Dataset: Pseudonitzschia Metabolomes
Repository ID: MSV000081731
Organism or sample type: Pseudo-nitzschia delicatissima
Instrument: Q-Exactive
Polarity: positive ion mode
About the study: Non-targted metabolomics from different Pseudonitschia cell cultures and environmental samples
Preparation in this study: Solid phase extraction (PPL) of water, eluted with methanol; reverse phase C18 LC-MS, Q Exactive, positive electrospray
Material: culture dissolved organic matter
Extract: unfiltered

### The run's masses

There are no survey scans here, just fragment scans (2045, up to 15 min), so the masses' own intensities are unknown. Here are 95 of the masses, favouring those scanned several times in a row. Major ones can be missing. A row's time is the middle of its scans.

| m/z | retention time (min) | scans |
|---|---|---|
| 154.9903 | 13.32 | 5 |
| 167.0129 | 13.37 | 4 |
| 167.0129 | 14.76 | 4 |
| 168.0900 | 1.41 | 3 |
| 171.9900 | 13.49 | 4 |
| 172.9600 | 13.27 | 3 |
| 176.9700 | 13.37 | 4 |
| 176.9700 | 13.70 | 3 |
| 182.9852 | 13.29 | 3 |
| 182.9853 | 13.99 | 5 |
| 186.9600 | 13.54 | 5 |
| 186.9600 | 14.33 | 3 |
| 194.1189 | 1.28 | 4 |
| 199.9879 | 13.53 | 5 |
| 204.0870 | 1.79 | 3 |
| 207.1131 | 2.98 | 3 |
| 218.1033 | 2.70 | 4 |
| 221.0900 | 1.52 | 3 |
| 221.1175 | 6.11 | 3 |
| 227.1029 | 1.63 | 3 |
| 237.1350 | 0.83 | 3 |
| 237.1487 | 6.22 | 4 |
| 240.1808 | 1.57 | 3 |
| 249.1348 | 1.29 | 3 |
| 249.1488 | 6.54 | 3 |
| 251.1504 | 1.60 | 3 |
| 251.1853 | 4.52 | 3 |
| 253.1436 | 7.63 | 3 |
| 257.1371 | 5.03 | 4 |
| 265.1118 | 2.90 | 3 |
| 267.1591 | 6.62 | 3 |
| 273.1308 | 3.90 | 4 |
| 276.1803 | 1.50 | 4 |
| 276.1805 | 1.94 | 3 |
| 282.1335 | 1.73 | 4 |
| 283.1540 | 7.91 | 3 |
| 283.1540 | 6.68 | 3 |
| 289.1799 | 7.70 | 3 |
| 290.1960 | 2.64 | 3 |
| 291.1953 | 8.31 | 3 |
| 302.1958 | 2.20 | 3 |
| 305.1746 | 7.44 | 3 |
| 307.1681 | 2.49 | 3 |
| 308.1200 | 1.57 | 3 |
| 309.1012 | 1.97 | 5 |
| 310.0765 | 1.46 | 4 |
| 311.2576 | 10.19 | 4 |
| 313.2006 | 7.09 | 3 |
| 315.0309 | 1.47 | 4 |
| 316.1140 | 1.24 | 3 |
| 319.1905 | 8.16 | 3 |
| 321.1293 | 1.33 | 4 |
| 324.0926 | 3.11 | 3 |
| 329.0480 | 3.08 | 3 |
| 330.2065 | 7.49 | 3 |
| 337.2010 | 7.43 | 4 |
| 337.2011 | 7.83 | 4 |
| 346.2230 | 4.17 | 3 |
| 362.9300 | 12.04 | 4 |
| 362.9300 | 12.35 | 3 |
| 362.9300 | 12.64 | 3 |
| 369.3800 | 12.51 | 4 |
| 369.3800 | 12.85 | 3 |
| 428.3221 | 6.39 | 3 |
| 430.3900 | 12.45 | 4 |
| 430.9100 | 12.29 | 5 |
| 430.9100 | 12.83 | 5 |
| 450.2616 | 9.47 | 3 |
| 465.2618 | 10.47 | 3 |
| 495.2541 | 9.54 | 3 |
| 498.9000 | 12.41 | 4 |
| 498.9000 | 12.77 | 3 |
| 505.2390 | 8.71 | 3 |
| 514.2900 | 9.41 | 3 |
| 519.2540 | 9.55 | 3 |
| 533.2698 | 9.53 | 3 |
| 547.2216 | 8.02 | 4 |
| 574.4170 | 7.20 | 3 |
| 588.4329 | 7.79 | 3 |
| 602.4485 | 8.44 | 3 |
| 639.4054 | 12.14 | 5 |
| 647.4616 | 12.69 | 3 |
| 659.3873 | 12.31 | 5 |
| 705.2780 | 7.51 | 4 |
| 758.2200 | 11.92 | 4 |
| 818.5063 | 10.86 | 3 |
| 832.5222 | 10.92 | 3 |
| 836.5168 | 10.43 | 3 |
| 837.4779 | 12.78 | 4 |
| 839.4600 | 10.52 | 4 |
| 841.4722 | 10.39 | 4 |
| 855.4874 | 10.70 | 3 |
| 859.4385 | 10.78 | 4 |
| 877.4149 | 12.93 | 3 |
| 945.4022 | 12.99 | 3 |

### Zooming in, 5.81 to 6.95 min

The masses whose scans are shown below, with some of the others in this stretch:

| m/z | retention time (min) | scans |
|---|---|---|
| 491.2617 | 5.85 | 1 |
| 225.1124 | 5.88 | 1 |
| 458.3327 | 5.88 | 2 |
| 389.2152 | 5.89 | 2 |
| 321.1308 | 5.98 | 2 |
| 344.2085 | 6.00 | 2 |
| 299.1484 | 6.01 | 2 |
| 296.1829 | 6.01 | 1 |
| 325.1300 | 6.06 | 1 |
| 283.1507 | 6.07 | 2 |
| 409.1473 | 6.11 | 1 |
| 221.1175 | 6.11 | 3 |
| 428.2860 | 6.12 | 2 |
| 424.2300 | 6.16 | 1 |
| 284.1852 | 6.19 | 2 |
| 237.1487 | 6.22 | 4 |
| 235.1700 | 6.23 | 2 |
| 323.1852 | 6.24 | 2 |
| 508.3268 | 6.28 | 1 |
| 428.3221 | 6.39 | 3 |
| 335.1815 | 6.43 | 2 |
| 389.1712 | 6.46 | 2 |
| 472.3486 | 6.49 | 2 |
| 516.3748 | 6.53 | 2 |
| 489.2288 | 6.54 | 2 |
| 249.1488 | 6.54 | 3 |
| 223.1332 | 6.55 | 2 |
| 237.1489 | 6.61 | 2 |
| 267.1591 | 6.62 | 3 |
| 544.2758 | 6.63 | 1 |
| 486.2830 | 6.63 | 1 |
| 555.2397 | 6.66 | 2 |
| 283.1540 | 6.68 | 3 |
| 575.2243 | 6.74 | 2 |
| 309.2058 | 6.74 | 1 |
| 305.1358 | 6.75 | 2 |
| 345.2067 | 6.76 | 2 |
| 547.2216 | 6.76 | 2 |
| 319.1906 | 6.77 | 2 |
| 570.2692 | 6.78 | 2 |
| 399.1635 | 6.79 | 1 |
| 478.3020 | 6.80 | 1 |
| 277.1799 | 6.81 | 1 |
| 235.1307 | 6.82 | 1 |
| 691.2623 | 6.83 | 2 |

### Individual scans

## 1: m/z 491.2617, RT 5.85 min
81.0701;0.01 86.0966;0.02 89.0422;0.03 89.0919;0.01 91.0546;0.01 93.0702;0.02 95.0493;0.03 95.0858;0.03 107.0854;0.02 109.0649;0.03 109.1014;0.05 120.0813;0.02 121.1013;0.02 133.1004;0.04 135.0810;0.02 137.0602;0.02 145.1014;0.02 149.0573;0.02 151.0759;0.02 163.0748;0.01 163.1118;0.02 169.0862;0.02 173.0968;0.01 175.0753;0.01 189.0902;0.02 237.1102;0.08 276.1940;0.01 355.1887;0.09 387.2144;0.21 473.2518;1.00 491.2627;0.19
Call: Best ion formula, uncertain: C25H40NaO8+. Estimated probability 0.89.
Annotated peaks: 109.1014 C8H13+; 133.1004 C10H13+; 237.1102 C11H18NaO4+; 355.1887 C20H28NaO4+; 387.2144 C21H32NaO5+; 473.2518 C25H38NaO7+ (H2O lost); 491.2627 precursor

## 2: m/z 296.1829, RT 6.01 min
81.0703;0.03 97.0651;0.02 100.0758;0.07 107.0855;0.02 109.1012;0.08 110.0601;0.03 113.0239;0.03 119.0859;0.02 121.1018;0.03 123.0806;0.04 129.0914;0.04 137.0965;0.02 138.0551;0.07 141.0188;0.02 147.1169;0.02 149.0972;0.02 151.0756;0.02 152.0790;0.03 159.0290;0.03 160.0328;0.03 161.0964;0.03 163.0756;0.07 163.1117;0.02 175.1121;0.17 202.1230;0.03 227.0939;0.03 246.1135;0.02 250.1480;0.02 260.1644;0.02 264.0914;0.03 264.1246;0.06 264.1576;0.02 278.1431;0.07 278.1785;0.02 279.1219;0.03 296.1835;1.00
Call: Precursor loses CH4O to 264.1576. By mass alone: 129.0914 C7H13O2+, 109.1012 C8H13+, 100.0758 C5H10NO+, 97.0651 C6H9O+, 81.0703 C6H9+.

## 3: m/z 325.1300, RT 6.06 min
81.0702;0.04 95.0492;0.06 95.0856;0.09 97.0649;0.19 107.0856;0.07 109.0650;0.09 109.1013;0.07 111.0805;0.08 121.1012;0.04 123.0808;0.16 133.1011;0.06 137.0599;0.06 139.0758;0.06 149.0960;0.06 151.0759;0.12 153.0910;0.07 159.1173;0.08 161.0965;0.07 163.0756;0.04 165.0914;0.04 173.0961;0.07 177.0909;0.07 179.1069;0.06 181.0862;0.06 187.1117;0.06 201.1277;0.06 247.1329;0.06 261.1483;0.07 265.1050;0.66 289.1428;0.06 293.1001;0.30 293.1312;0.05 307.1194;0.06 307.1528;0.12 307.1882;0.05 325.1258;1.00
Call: By mass alone: 165.0914 C10H13O2+, 159.1173 C12H15+, 151.0759 C9H11O2+, 149.0960 C10H13O+, 139.0758 C8H11O2+, 133.1011 C10H13+, 123.0808 C8H11O+, 121.1012 C9H13+, 111.0805 C7H11O+, 109.1013 C8H13+, 109.0650 C7H9O+, 107.0856 C8H11+, 97.0649 C6H9O+, 95.0856 C7H11+, 95.0492 C6H7O+, 81.0702 C6H9+.

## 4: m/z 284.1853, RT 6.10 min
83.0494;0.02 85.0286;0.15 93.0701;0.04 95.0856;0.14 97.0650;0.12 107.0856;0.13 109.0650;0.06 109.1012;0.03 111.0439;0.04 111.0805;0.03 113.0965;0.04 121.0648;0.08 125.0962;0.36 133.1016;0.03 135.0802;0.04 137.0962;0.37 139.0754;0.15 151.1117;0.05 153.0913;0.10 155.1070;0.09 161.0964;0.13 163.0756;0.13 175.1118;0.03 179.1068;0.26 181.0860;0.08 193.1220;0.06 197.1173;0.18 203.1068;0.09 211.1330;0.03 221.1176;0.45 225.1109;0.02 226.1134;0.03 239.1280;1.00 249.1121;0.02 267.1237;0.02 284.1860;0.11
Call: Precursor loses C2H7N to 239.1280. Candidate ion formulas, none certain: C15H26NO4+ 0.64. Under C15H26NO4+: assigned ions: 239.1280 C13H19O4+, 221.1176 C13H17O3+, 203.1068 C13H15O2+, 197.1173 C11H17O3+, 193.1220 C12H17O2+, 181.0860 C10H13O3+, 179.1068 C11H15O2+, 155.1070 C9H15O2+, 153.0913 C9H13O2+, 151.1117 C10H15O+, 139.0754 C8H11O2+, 137.0962 C9H13O+, 125.0962 C8H13O+, 121.0648 C8H9O+, 113.0965 C7H13O+, 109.0650 C7H9O+, 107.0856 C8H11+, 97.0650 C6H9O+, 95.0856 C7H11+, 85.0286 C4H5O2+.

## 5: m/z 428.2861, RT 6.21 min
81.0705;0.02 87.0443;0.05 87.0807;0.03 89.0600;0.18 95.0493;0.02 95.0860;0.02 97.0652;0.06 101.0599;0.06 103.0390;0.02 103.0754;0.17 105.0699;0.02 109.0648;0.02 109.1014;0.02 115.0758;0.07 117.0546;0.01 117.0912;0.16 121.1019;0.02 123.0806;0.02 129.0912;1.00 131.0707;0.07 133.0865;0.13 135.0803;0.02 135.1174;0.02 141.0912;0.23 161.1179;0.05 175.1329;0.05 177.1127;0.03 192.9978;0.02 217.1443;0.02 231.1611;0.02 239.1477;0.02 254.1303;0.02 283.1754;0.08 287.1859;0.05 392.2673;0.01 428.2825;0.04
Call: Likely formula C19H38O9 ([M+NH4]+, ion C19H42NO9+). A better scan would help confirm this. Estimated probability 0.78.
Annotated peaks: 87.0443 C4H7O2+; 89.0600 C4H9O2+; 97.0652 C6H9O+; 101.0599 C5H9O2+; 103.0754 C5H11O2+; 115.0758 C6H11O2+; 117.0912 C6H13O2+; 129.0912 C7H13O2+; 131.0707 C6H11O3+; 133.0865 C6H13O3+; 141.0912 C8H13O2+; 161.1179 C8H17O3+; 175.1329 C9H19O3+; 283.1754 C12H27O7+; 428.2825 precursor

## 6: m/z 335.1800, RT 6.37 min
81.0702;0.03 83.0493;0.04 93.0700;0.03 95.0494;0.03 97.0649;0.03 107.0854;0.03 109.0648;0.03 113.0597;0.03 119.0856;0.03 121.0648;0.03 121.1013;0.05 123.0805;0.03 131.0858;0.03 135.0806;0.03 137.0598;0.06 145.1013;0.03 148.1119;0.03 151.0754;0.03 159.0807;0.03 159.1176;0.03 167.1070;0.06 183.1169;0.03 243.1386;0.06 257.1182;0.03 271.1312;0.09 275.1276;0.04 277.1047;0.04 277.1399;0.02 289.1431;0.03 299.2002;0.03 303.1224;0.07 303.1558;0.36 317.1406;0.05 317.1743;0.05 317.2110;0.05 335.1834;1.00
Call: By mass alone: 167.1070 C10H15O2+, 159.1176 C12H15+, 148.1119 C10H14N+, 145.1013 C11H13+, 135.0806 C9H11O+, 131.0858 C10H11+, 123.0805 C8H11O+, 121.1013 C9H13+, 121.0648 C8H9O+, 119.0856 C9H11+, 113.0597 C6H9O2+, 109.0648 C7H9O+, 107.0854 C8H11+, 97.0649 C6H9O+, 95.0494 C6H7O+, 93.0700 C7H9+, 83.0493 C5H7O+, 81.0702 C6H9+.

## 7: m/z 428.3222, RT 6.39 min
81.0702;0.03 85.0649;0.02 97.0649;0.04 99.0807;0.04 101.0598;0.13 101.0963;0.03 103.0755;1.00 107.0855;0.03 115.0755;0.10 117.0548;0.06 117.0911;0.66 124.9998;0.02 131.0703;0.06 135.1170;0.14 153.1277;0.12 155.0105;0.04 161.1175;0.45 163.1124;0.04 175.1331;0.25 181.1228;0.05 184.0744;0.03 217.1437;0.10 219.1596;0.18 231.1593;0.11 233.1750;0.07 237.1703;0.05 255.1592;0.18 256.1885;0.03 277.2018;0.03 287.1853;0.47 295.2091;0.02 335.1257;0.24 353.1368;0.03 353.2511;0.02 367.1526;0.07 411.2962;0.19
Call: Likely formula C20H42O8 ([M+NH4]+, ion C20H46NO8+). Estimated probability 0.89. Class: Glycerolipids. A better scan would help confirm this.
Annotated peaks: 99.0807 C6H11O+; 101.0598 C5H9O2+; 103.0755 C5H11O2+; 115.0755 C6H11O2+; 117.0548 C5H9O3+; 117.0911 C6H13O2+; 131.0703 C6H11O3+; 135.1170 C10H15+; 153.1277 C10H17O+; 161.1175 C8H17O3+; 175.1331 C9H19O3+; 181.1228 C11H17O2+; 217.1437 C11H21O4+; 219.1596 C11H23O4+; 231.1593 C12H23O4+; 233.1750 C12H25O4+; 237.1703 C11H25O5+; 411.2962 C20H43O8+ (NH3 lost)

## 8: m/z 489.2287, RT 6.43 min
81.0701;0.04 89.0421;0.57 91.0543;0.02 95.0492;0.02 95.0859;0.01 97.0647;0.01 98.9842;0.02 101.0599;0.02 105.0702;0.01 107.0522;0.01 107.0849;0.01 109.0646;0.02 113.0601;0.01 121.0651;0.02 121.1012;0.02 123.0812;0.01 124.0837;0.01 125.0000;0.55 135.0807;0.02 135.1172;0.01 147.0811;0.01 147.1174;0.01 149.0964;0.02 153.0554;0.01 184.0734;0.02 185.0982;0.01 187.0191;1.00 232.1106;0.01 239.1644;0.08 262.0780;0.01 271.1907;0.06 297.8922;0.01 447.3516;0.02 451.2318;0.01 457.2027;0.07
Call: Candidate ion formulas, none certain: C25H38NaO6S+ 0.22.

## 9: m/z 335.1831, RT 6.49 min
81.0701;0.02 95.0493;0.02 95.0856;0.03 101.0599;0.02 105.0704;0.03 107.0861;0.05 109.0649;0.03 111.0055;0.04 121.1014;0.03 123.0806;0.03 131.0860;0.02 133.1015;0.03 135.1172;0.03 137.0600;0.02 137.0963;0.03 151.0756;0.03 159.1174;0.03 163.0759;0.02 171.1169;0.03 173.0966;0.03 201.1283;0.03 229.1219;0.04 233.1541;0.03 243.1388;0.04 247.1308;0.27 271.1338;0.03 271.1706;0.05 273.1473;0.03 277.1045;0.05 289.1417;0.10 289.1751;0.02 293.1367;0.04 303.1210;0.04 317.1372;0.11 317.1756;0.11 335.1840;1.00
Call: Likely formula C17H28O5 ([M+Na]+, ion C17H28NaO5+). Estimated probability 0.71.
Possible structures for C17H28O5 [M+Na]+ (probability): Arteether, CCOC1OC2OC3(C)CCC4C(C)CCC(C1C)C24OO3 0.15; CCC1OC2OC3(C)CCC4C(C)CCC(C1(C)O)C24OO3 0.06; CC1CCC2C(C)C(CCO)OC3OC4(C)CCC1C32OO4 0.04; something else 0.75
Annotated peaks: 81.0701 C6H9+; 95.0493 C6H7O+; 95.0856 C7H11+; 101.0599 C5H9O2+; 105.0704 C8H9+; 107.0861 C8H11+; 109.0649 C7H9O+; 111.0055 C3H4NaO3+; 121.1014 C9H13+; 123.0806 C8H11O+; 131.0860 C10H11+; 133.1015 C10H13+; 135.1172 C10H15+; 137.0600 C8H9O2+; 137.0963 C9H13O+; 151.0756 C9H11O2+; 159.1174 C12H15+; 163.0759 C10H11O2+; 171.1169 C13H15+; 173.0966 C12H13O+; 201.1283 C14H17O+; 229.1219 C15H17O2+; 233.1541 C15H21O2+; 243.1388 C16H19O2+; 247.1308 C13H20NaO3+ (C4H8O2 lost); 273.1473 C15H22NaO3+ (C2H6O2 lost); 277.1045 C13H18NaO5+ (C4H10 lost); 289.1417 C15H22NaO4+ (C2H6O lost); 293.1367 C14H22NaO5+ (C3H6 lost); 335.1840 precursor

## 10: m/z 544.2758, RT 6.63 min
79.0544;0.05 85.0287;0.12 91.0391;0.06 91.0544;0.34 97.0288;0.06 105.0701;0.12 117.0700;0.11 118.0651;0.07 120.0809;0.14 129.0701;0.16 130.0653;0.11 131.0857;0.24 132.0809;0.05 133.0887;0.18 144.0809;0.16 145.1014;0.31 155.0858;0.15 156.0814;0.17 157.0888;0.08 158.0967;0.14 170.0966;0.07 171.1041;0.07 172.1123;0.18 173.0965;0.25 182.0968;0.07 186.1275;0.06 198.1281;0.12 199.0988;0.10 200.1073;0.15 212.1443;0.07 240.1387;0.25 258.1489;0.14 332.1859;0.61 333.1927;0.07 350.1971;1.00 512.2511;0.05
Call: Likely formula C26H41NO11 ([M+H]+, ion C26H42NO11+). Estimated probability 0.84.
Annotated peaks: 79.0544 C6H7+; 85.0287 C4H5O2+; 91.0391 C3H7O3+; 91.0544 C7H7+; 97.0288 C5H5O2+; 105.0701 C8H9+; 117.0700 C9H9+; 118.0651 C8H8N+; 120.0809 C8H10N+; 129.0701 C10H9+; 130.0653 C9H8N+; 131.0857 C10H11+; 132.0809 C9H10N+; 133.0887 C9H11N+•; 144.0809 C10H10N+; 145.1014 C11H13+; 155.0858 C12H11+; 156.0814 C11H10N+; 158.0967 C11H12N+; 170.0966 C12H12N+; 172.1123 C12H14N+; 173.0965 C12H13O+; 182.0968 C13H12N+; 186.1275 C13H16N+; 198.1281 C14H16N+; 199.0988 C13H13NO+•; 200.1073 C13H14NO+; 212.1443 C15H18N+; 240.1387 C16H18NO+; 258.1489 C16H20NO2+; 332.1859 C19H26NO4+; 350.1971 C19H28NO5+; 512.2511 C25H38NO10+ (CH4O lost)

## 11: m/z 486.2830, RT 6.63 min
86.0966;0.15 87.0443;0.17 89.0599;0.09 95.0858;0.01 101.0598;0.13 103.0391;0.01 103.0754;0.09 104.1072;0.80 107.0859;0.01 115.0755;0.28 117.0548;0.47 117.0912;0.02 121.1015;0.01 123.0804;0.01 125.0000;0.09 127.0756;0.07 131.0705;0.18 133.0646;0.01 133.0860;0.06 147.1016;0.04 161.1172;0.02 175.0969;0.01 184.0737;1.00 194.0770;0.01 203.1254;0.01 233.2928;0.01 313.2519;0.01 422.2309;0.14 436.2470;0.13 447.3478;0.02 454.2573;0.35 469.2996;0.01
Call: Best ion formula, uncertain: C21H45NO9P+. Estimated probability 0.59.
Annotated peaks: 86.0966 C5H12N+; 87.0443 C4H7O2+; 89.0599 C4H9O2+; 101.0598 C5H9O2+; 103.0754 C5H11O2+; 104.1072 C5H14NO+; 115.0755 C6H11O2+; 117.0548 C5H9O3+; 125.0000 C2H6O4P+; 127.0756 C7H11O2+; 131.0705 C6H11O3+; 133.0860 C6H13O3+; 184.0737 C5H15NO4P+; 422.2309 C19H37NO7P+; 436.2470 C20H39NO7P+; 454.2573 C20H41NO8P+ (CH4O lost)

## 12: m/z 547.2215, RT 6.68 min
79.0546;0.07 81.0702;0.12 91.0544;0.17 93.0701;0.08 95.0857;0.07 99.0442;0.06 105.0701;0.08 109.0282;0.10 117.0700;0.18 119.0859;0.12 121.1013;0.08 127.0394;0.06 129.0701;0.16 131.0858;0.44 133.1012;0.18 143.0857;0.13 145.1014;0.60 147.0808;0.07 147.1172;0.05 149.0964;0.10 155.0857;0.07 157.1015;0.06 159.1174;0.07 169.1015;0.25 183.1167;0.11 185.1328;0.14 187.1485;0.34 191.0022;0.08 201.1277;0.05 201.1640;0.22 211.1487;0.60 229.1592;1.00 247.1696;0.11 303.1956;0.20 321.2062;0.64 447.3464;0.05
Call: A weak lead: SQMG 16:5, C25H38O11S, [M+H]+. Estimated probability 0.51.
Annotated peaks: 79.0546 C6H7+; 81.0702 C6H9+; 91.0544 C7H7+; 93.0701 C7H9+; 95.0857 C7H11+; 99.0442 C5H7O2+; 105.0701 C8H9+; 109.0282 C6H5O2+; 117.0700 C9H9+; 119.0859 C9H11+; 121.1013 C9H13+; 127.0394 C6H7O3+; 129.0701 C10H9+; 131.0858 C10H11+; 133.1012 C10H13+; 143.0857 C11H11+; 145.1014 C11H13+; 147.0808 C10H11O+; 147.1172 C11H15+; 149.0964 C10H13O+; 155.0857 C12H11+; 157.1015 C12H13+; 159.1174 C12H15+; 169.1015 C13H13+; 183.1167 C14H15+; 185.1328 C14H17+; 187.1485 C14H19+; 201.1277 C14H17O+; 201.1640 C15H21+; 211.1487 C16H19+; 229.1592 C16H21O+; 247.1696 C16H23O2+; 303.1956 C19H27O3+; 321.2062 C19H29O4+

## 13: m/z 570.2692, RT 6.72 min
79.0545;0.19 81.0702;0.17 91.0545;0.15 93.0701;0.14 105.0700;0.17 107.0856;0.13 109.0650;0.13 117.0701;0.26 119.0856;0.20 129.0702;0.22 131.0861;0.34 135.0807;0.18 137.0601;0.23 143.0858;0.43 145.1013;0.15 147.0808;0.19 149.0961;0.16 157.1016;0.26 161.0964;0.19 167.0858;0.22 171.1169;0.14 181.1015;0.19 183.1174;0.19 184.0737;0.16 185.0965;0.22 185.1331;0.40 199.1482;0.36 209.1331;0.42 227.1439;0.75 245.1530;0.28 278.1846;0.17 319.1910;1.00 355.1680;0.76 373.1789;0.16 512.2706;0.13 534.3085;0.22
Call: By mass alone: 171.1169 C13H15+, 157.1016 C12H13+, 149.0961 C10H13O+, 145.1013 C11H13+, 143.0858 C11H11+, 137.0601 C8H9O2+, 135.0807 C9H11O+, 131.0861 C10H11+, 129.0702 C10H9+, 119.0856 C9H11+, 117.0701 C9H9+, 109.0650 C7H9O+, 107.0856 C8H11+, 105.0700 C8H9+, 93.0701 C7H9+, 91.0545 C7H7+, 81.0702 C6H9+, 79.0545 C6H7+.

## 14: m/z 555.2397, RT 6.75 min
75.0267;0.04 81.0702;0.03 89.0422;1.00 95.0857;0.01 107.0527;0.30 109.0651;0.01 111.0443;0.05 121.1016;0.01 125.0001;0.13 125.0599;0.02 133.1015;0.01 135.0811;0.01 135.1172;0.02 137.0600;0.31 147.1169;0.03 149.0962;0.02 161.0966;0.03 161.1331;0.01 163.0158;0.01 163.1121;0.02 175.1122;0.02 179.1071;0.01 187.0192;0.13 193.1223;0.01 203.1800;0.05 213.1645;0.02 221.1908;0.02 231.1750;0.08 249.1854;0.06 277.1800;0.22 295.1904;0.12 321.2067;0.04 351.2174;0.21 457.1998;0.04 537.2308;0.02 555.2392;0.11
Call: By mass alone: 137.0600 C8H9O2+, 111.0443 C6H7O2+. Candidate ion formulas, none certain: C26H44KO8S+ 0.12.

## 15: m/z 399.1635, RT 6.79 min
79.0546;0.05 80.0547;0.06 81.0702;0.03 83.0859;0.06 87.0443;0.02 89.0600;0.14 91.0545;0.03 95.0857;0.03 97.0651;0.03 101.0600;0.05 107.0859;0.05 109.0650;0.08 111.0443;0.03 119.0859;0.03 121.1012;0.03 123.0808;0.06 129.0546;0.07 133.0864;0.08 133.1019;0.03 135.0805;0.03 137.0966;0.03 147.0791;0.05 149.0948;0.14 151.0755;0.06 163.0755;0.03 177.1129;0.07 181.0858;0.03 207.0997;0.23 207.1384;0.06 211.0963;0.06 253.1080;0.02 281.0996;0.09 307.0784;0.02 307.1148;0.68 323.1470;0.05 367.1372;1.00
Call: Likely formula C17H28O9 ([M+Na]+, ion C17H28NaO9+). Estimated probability 0.79.
Annotated peaks: 79.0546 C6H7+; 83.0859 C6H11+; 89.0600 C4H9O2+; 101.0600 C5H9O2+; 107.0859 C8H11+; 109.0650 C7H9O+; 123.0808 C8H11O+; 129.0546 C6H9O3+; 133.0864 C6H13O3+; 147.0791 C8H12NaO+; 149.0948 C8H14NaO+; 151.0755 C9H11O2+; 177.1129 C8H17O4+; 207.0997 C10H16NaO3+; 207.1384 C13H19O2+; 211.0963 C11H15O4+; 281.0996 C12H18NaO6+; 307.1148 C14H20NaO6+ (C3H8O3 lost); 323.1470 C15H24NaO6+ (C2H4O3 lost); 367.1372 C16H24NaO8+ (CH4O lost)

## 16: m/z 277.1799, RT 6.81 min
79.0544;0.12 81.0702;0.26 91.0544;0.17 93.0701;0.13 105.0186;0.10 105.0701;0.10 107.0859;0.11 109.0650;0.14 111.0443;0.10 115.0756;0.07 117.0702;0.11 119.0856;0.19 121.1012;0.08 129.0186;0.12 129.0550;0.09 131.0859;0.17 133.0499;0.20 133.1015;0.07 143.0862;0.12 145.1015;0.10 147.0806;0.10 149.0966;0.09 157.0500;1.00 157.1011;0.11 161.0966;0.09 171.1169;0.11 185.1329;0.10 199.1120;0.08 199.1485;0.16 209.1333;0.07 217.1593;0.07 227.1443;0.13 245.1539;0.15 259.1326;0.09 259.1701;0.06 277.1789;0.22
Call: Best ion formula, uncertain: C17H25O3+. Estimated probability 0.79.
Annotated peaks: 79.0544 C6H7+; 81.0702 C6H9+; 91.0544 C7H7+; 93.0701 C7H9+; 105.0701 C8H9+; 107.0859 C8H11+; 109.0650 C7H9O+; 111.0443 C6H7O2+; 115.0756 C6H11O2+; 117.0702 C9H9+; 119.0856 C9H11+; 121.1012 C9H13+; 129.0550 C6H9O3+; 131.0859 C10H11+; 133.1015 C10H13+; 143.0862 C11H11+; 145.1015 C11H13+; 147.0806 C10H11O+; 149.0966 C10H13O+; 157.1011 C12H13+; 161.0966 C11H13O+; 171.1169 C13H15+; 185.1329 C14H17+ (C3H8O3 lost); 199.1120 C14H15O+; 199.1485 C15H19+ (C2H6O3 lost); 209.1333 C16H17+; 217.1593 C15H21O+ (C2H4O2 lost); 227.1443 C16H19O+; 245.1539 C16H21O2+ (CH4O lost); 259.1701 C17H23O2+ (H2O lost); 277.1789 precursor

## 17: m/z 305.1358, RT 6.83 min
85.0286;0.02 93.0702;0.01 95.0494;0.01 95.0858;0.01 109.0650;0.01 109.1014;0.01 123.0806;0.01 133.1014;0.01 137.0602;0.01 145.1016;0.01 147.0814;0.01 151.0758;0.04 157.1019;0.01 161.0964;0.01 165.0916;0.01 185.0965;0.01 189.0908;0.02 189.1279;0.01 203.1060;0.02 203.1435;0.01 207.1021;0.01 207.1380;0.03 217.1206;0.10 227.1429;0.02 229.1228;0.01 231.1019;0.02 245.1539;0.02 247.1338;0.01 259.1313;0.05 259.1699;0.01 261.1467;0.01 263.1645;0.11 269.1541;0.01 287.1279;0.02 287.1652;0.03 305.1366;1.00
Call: Likely formula C15H22O5 ([M+Na]+, ion C15H22NaO5+). A better scan would help confirm this. Estimated probability 0.87.
Possible structures for C15H22O5 [M+Na]+ (probability): artemisinin, CC1CCC2C(C)C(=O)OC3OC4(C)CCC1C32OO4 0.16; CC(=O)C1CCC(C)C2CCC3(C)OC(OC=O)C12O3 0.07; CC1CCC2(O)C(C)(O)C(=O)OC23CC(C)(C)C2OC123 0.03; something else 0.74
Annotated peaks: 85.0286 C4H5O2+; 93.0702 C7H9+; 95.0494 C6H7O+; 95.0858 C7H11+; 109.0650 C7H9O+; 109.1014 C8H13+; 123.0806 C8H11O+; 133.1014 C10H13+; 137.0602 C8H9O2+; 145.1016 C11H13+; 147.0814 C10H11O+; 151.0758 C9H11O2+; 157.1019 C12H13+; 161.0964 C11H13O+; 165.0916 C10H13O2+; 185.0965 C13H13O+; 189.0908 C12H13O2+; 189.1279 C13H17O+; 203.1060 C13H15O2+; 203.1435 C14H19O+; 207.1021 C12H15O3+ (C3H7NaO2 lost); 207.1380 C13H19O2+ (C2H3NaO3 lost); 217.1206 C12H18NaO2+ (C3H4O3 lost); 229.1228 C15H17O2+; 231.1019 C14H15O3+; 247.1338 C15H19O3+; 259.1313 C14H20NaO3+ (CH2O2 lost); 261.1467 C14H22NaO3+ (CO2 lost); 305.1366 precursor

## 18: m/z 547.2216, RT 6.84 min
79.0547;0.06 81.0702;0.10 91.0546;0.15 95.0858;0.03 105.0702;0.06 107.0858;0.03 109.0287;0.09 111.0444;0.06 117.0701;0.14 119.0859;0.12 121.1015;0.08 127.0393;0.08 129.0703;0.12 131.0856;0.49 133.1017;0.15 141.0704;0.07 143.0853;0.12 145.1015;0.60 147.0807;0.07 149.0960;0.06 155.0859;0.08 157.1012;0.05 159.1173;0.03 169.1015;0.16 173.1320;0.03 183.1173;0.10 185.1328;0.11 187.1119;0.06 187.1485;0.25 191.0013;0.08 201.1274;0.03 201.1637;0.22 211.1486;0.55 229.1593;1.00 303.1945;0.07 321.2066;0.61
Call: A weak lead: SQMG 16:5, C25H38O11S, [M+H]+. Estimated probability 0.51.
Annotated peaks: 79.0547 C6H7+; 81.0702 C6H9+; 91.0546 C7H7+; 105.0702 C8H9+; 109.0287 C6H5O2+; 111.0444 C6H7O2+; 117.0701 C9H9+; 119.0859 C9H11+; 121.1015 C9H13+; 127.0393 C6H7O3+; 129.0703 C10H9+; 131.0856 C10H11+; 133.1017 C10H13+; 141.0704 C11H9+; 143.0853 C11H11+; 145.1015 C11H13+; 147.0807 C10H11O+; 149.0960 C10H13O+; 155.0859 C12H11+; 157.1012 C12H13+; 169.1015 C13H13+; 183.1173 C14H15+; 185.1328 C14H17+; 187.1119 C13H15O+; 187.1485 C14H19+; 191.0013 C6H7O5S+; 201.1637 C15H21+; 211.1486 C16H19+; 229.1593 C16H21O+; 321.2066 C19H29O4+

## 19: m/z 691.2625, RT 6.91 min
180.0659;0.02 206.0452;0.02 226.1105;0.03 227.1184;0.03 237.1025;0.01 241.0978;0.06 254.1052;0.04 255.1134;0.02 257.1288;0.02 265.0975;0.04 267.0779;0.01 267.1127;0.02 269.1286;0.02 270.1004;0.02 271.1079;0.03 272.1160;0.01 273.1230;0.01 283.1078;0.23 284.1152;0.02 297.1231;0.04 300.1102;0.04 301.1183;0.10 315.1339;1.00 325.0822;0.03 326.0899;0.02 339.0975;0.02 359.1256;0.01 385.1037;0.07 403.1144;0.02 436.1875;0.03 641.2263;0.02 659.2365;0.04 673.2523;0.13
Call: Best ion formula, uncertain: C35H39N4O11+. Estimated probability 0.67.
Annotated peaks: 241.0978 C14H13N2O2+; 283.1078 C16H15N2O3+; 301.1183 C16H17N2O4+; 315.1339 C17H19N2O4+; 385.1037 C19H17N2O7+; 659.2365 C34H35N4O10+ (CH4O lost); 673.2523 C35H37N4O10+ (H2O lost)

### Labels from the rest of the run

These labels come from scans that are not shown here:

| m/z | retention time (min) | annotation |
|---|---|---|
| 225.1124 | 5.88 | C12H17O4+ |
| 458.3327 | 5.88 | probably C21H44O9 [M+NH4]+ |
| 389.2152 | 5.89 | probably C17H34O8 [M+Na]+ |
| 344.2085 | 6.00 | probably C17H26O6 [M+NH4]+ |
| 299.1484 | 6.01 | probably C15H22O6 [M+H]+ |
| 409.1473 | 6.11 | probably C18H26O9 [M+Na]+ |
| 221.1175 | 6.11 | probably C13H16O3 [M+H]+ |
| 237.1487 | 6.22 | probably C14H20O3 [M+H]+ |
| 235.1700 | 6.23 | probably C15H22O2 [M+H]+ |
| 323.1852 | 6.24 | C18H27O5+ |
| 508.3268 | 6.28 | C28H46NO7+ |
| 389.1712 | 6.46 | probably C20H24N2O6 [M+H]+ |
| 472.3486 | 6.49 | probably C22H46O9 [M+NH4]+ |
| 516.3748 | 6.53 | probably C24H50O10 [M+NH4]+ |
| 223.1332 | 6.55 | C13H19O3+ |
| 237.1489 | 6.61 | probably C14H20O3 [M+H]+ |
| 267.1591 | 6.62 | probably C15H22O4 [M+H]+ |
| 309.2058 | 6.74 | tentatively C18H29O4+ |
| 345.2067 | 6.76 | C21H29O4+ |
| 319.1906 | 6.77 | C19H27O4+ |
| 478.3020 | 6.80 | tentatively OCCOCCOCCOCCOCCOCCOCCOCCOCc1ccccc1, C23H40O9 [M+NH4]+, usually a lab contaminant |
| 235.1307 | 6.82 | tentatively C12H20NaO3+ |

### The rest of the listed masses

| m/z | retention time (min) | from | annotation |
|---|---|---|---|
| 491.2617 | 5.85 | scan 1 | tentatively C25H40NaO8+ |
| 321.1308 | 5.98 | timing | probably [M+Na]+ of the molecule that gives 299.1484 (C15H22O6) |
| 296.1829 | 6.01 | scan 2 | unassigned |
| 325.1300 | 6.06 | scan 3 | unassigned |
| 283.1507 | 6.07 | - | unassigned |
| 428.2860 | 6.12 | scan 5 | probably C19H38O9 [M+NH4]+ |
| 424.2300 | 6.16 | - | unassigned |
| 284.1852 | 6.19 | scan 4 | unassigned |
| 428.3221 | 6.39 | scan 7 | probably C20H42O8 [M+NH4]+ |
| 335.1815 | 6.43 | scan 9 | probably C17H28O5 [M+Na]+ |
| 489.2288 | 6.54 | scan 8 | unassigned |
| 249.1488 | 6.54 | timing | probably [M+H-H2O]+ of the molecule that gives 267.1591 (C15H22O4) |
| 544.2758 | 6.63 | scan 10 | probably C26H41NO11 [M+H]+ |
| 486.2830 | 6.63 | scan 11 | tentatively C21H45NO9P+ |
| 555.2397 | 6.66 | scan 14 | unassigned |
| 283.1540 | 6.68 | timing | probably [M+H]+ of the molecule that gives 305.1358 (C15H22O5) |
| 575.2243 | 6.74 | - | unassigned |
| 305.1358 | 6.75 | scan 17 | probably C15H22O5 [M+Na]+ |
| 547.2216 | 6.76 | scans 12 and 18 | tentatively SQMG 16:5, C25H38O11S [M+H]+ |
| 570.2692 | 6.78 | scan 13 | unassigned |
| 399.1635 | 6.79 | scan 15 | probably C17H28O9 [M+Na]+ |
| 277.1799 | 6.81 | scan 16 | tentatively C17H25O3+ |
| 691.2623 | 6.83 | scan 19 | tentatively C35H39N4O11+ |

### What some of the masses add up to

- At 6.01 min, 2 masses probably come from one molecule, C15H22O6: 299.1484 [M+H]+ and 321.1308 [M+Na]+.
- At 6.62 min, 2 masses probably come from one molecule, C15H22O4: 267.1591 [M+H]+ and 249.1488 [M+H-H2O]+.
- At 6.75 min, 2 masses probably come from one molecule, C15H22O5: 305.1358 [M+Na]+ and 283.1540 [M+H]+.